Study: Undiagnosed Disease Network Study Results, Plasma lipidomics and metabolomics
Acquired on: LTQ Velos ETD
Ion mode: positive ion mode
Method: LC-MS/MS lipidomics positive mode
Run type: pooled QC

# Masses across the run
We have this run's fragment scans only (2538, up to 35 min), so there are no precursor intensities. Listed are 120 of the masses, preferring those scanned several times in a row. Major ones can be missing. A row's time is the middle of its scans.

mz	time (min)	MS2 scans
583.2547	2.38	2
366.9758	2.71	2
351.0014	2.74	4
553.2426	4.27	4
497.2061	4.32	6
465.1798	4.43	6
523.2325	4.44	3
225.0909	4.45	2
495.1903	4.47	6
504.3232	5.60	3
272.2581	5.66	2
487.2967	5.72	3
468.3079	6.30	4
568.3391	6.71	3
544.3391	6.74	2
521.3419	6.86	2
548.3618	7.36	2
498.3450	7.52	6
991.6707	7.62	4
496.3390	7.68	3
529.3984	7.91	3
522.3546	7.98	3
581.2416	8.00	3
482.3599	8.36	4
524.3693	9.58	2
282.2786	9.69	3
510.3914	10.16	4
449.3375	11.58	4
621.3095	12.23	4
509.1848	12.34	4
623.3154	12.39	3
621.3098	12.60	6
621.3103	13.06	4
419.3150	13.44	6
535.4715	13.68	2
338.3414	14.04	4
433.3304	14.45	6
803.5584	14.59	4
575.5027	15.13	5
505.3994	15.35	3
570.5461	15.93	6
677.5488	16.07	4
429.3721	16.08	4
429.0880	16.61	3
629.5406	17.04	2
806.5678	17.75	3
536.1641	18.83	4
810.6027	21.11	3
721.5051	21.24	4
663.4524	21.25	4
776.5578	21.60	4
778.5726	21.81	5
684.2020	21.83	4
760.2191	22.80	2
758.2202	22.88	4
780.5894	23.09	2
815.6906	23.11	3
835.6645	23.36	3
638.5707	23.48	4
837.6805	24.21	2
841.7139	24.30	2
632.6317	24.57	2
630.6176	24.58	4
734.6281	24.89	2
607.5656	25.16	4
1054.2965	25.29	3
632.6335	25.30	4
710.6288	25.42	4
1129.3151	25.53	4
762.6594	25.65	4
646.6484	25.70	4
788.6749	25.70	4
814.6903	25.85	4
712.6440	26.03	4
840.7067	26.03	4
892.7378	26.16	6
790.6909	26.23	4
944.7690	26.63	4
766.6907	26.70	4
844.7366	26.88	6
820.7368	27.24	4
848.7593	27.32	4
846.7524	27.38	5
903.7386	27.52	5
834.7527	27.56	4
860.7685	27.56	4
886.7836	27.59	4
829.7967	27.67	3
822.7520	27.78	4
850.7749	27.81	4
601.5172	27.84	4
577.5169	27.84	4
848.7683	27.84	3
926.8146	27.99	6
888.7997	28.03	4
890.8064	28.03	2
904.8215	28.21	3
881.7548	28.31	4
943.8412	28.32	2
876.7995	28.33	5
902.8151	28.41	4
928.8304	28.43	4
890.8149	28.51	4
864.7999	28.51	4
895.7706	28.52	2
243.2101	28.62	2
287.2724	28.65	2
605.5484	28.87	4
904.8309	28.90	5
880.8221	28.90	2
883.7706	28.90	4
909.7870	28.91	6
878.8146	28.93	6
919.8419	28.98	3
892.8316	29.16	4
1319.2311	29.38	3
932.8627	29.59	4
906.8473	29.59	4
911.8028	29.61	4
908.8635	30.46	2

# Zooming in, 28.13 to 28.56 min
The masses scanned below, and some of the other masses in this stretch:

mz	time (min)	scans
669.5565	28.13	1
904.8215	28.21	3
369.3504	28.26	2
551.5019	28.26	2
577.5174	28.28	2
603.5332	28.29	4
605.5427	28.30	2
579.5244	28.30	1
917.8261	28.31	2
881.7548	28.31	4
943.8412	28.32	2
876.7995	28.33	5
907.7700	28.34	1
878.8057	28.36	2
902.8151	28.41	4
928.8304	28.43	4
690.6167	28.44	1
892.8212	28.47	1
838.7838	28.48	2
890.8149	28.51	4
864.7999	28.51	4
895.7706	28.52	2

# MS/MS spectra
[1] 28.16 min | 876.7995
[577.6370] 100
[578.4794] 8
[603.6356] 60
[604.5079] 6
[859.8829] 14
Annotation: Ion formula C55H106NO6+; adduct and structure open. A better scan would help confirm this.

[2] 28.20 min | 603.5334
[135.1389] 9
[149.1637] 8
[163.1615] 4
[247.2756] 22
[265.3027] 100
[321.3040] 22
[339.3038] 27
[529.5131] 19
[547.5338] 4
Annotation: Best ion formula, uncertain: C39H71O4+.

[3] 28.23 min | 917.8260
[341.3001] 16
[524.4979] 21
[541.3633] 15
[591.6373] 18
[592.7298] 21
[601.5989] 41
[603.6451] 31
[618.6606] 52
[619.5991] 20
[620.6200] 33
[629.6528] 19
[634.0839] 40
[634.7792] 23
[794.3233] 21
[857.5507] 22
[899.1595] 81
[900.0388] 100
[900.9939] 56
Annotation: Best ion formula, uncertain: C57H109N2O6+. This ion alone may not settle the call.

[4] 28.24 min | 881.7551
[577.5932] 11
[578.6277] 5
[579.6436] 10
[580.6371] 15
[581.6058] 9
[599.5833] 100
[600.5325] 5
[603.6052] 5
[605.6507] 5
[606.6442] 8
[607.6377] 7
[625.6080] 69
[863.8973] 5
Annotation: Ion formula C55H102NaO6+; adduct and structure open. A better scan would help confirm this.

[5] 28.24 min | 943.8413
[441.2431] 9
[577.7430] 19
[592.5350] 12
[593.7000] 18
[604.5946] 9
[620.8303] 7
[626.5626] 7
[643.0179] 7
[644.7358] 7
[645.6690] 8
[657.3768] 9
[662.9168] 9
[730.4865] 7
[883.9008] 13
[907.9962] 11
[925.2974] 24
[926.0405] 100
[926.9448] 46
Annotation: Best ion formula, uncertain: C59H111N2O6+. This ion alone may not settle the call.

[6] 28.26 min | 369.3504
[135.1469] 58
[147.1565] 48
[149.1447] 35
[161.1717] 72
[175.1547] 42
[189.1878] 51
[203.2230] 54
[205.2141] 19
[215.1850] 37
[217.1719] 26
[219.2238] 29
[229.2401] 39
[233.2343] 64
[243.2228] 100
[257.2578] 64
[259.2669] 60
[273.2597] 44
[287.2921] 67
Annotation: Ion formula C27H45+; adduct and structure open. A better scan would help confirm this. Much of the strong signal is not assigned to this ion.

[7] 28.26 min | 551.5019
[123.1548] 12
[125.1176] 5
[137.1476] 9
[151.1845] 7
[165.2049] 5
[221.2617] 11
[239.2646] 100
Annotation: Ion formula C35H67O4+; adduct and structure open. A better scan would help confirm this.

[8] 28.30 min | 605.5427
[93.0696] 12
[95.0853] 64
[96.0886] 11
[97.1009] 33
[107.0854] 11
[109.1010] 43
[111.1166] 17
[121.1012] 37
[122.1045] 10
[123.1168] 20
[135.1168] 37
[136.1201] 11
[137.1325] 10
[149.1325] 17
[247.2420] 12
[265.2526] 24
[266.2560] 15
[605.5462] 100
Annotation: Fragments with one fitting formula: 149.1325 C11H17+, 137.1325 C10H17+, 135.1168 C10H15+, 123.1168 C9H15+, 121.1012 C9H13+, 111.1166 C8H15+, 109.1010 C8H13+, 107.0854 C8H11+, 97.1009 C7H13+, 95.0853 C7H11+, 93.0696 C7H9+.

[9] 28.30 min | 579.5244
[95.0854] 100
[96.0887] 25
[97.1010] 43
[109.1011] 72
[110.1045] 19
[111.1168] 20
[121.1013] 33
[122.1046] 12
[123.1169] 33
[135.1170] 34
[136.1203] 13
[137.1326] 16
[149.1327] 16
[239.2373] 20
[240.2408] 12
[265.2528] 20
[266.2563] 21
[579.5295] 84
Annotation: Formula candidates: C39H67N2O+ 0.19. Fragments with one fitting formula: 149.1327 C11H17+, 137.1326 C10H17+, 135.1170 C10H15+, 123.1169 C9H15+, 121.1013 C9H13+, 111.1168 C8H15+, 109.1011 C8H13+, 97.1010 C7H13+, 95.0854 C7H11+.

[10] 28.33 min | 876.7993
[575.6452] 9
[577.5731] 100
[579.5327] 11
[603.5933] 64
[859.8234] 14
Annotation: Ion formula C55H106NO6+; adduct and structure open. A better scan would help confirm this.

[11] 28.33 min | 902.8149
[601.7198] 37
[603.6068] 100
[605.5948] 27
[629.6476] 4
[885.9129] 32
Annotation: C57H108NO6+; most likely C57H104O6 as [M+NH4]+. No structure assigned.
Assigned peaks: m/z 603.6068 C41H79O2+

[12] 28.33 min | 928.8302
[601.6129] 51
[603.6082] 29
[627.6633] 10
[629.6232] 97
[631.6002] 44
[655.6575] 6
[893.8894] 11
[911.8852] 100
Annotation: Ion formula C59H110NO6+; adduct and structure open.
Assigned peaks: m/z 655.6575 C42H87O4+; m/z 631.6002 C42H79O3+; m/z 629.6232 C43H81O2+; m/z 603.6082 C41H79O2+

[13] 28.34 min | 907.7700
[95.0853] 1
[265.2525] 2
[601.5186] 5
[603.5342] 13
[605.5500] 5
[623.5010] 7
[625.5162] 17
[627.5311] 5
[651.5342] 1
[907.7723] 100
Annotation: Comes out with scan 11, and together they fit one molecule, C57H104O6, as [M+NH4]+ there and [M+Na]+ here. So this ion is probably C57H104NaO6+.
Assigned peaks: m/z 907.7723 C57H104NaO6+ (precursor); m/z 651.5342 C41H72NaO4+; m/z 627.5311 C39H72NaO4+; m/z 623.5010 C39H68NaO4+; m/z 265.2525 C18H33O+; m/z 95.0853 C7H11+

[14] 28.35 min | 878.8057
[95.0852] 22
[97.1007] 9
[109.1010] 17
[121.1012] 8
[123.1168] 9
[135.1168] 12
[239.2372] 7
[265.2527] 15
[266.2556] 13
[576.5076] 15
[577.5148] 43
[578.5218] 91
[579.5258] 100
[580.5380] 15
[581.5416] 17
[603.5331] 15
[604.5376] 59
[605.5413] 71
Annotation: Best ion formula, uncertain: C55H106NO6+. The selected precursor is its M+2 isotope peak.

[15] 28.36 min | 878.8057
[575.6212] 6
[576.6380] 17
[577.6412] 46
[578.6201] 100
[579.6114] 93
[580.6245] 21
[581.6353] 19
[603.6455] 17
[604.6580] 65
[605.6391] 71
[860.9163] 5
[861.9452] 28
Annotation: Best ion formula, uncertain: C55H106NO6+. The selected precursor is its M+2 isotope peak.

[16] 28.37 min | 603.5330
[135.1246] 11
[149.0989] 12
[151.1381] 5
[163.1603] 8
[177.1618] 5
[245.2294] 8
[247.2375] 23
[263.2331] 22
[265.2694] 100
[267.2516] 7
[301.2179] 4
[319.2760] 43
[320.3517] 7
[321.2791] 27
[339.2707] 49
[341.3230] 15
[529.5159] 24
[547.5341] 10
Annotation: Best ion formula, uncertain: C39H71O4+. A better scan would help confirm this.

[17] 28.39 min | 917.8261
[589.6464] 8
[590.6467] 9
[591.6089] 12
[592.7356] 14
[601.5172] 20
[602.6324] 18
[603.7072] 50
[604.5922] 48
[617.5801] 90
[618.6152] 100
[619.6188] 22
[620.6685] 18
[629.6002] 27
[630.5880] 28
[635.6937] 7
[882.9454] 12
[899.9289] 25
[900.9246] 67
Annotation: Best ion formula, uncertain: C57H109N2O6+. This ion alone may not settle the call.

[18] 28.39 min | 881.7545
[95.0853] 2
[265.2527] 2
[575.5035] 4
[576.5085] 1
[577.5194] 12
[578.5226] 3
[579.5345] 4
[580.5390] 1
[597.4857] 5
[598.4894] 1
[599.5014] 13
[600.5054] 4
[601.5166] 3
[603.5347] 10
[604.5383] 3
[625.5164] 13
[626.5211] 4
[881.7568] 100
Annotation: C55H102NaO6+; most likely C55H102O6 as [M+Na]+. No structure assigned.
Assigned peaks: m/z 881.7568 C55H102NaO6+ (precursor); m/z 625.5164 C39H70NaO4+; m/z 603.5347 C39H71O4+; m/z 597.4857 C37H66NaO4+; m/z 579.5345 C37H71O4+; m/z 577.5194 C37H69O4+; m/z 575.5035 C37H67O4+; m/z 265.2527 C18H33O+; m/z 95.0853 C7H11+

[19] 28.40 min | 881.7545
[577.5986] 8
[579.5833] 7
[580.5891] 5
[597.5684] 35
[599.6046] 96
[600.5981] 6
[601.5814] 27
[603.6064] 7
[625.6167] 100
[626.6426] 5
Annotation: Ion formula C55H102NaO6+; adduct and structure open. A better scan would help confirm this.

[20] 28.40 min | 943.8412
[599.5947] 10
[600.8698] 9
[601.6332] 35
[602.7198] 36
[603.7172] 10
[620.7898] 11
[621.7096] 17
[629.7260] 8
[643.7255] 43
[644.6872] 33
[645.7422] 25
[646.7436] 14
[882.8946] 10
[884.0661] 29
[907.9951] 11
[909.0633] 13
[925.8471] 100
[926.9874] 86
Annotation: Best ion formula, uncertain: C59H111N2O6+. This ion alone may not settle the call.

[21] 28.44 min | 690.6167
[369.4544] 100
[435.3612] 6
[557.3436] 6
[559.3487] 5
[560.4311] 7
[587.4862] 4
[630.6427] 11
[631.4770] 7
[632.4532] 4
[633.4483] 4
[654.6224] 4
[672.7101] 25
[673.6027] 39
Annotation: Best ion formula, uncertain: C47H80NO2+. A better scan would help confirm this. Much of the strong signal is not assigned to this ion.

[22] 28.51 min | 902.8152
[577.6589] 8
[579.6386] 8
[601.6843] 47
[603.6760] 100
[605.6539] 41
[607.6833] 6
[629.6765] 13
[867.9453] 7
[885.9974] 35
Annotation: Best ion formula, uncertain: C57H108NO6+.

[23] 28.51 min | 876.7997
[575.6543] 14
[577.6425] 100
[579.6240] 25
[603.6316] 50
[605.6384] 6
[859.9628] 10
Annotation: Elutes with scan 18, and the two masses fit one molecule, C55H102O6, as [M+Na]+ there and [M+NH4]+ here. The ion is then C55H106NO6+.

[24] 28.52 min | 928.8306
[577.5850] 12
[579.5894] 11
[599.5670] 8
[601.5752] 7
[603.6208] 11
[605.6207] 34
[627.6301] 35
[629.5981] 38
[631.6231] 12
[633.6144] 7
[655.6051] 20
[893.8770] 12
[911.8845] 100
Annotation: Best ion formula, uncertain: C59H110NO6+.

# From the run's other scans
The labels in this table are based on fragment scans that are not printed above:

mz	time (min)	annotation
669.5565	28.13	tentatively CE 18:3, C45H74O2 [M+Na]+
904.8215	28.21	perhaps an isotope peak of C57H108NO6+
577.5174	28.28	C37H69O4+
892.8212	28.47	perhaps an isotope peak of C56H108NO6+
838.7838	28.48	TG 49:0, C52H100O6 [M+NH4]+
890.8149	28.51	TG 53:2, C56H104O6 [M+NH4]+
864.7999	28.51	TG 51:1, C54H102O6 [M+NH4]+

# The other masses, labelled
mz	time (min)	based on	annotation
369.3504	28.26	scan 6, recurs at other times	probably C27H45+ (the spectrum may be mixed) (perhaps background, or a peak's tail)
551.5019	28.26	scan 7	probably C35H67O4+
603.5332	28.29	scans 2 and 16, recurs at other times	tentatively C39H71O4+ (perhaps background, or a peak's tail)
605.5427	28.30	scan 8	unassigned
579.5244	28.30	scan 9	unassigned
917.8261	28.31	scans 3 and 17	tentatively C57H109N2O6+
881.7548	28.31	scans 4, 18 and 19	probably C55H102O6 [M+Na]+
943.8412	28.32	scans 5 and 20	tentatively C59H111N2O6+
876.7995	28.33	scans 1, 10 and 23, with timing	probably [M+NH4]+ of the molecule that gives 881.7548 (C55H102O6)
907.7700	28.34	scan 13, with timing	probably [M+Na]+ of the molecule that gives 902.8151 (C57H104O6)
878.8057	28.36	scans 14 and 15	perhaps an isotope peak of C55H106NO6+
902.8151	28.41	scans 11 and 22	probably C57H104O6 [M+NH4]+
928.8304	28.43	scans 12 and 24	C59H110NO6+
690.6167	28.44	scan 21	tentatively C47H80NO2+ (the spectrum may be mixed)
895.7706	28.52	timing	probably [M+Na]+ of the molecule that gives 890.8149 (TG 53:2)

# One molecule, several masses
- At 28.31 min, 2 masses probably come from one molecule, C55H102O6: 881.7548 [M+Na]+ and 876.7995 [M+NH4]+.
- At 28.41 min, 2 masses probably come from one molecule, C57H104O6: 902.8151 [M+NH4]+ and 907.7700 [M+Na]+.
- At 28.51 min, 2 masses probably come from one molecule, TG 53:2 (C56H104O6): 890.8149 [M+NH4]+ and 895.7706 [M+Na]+.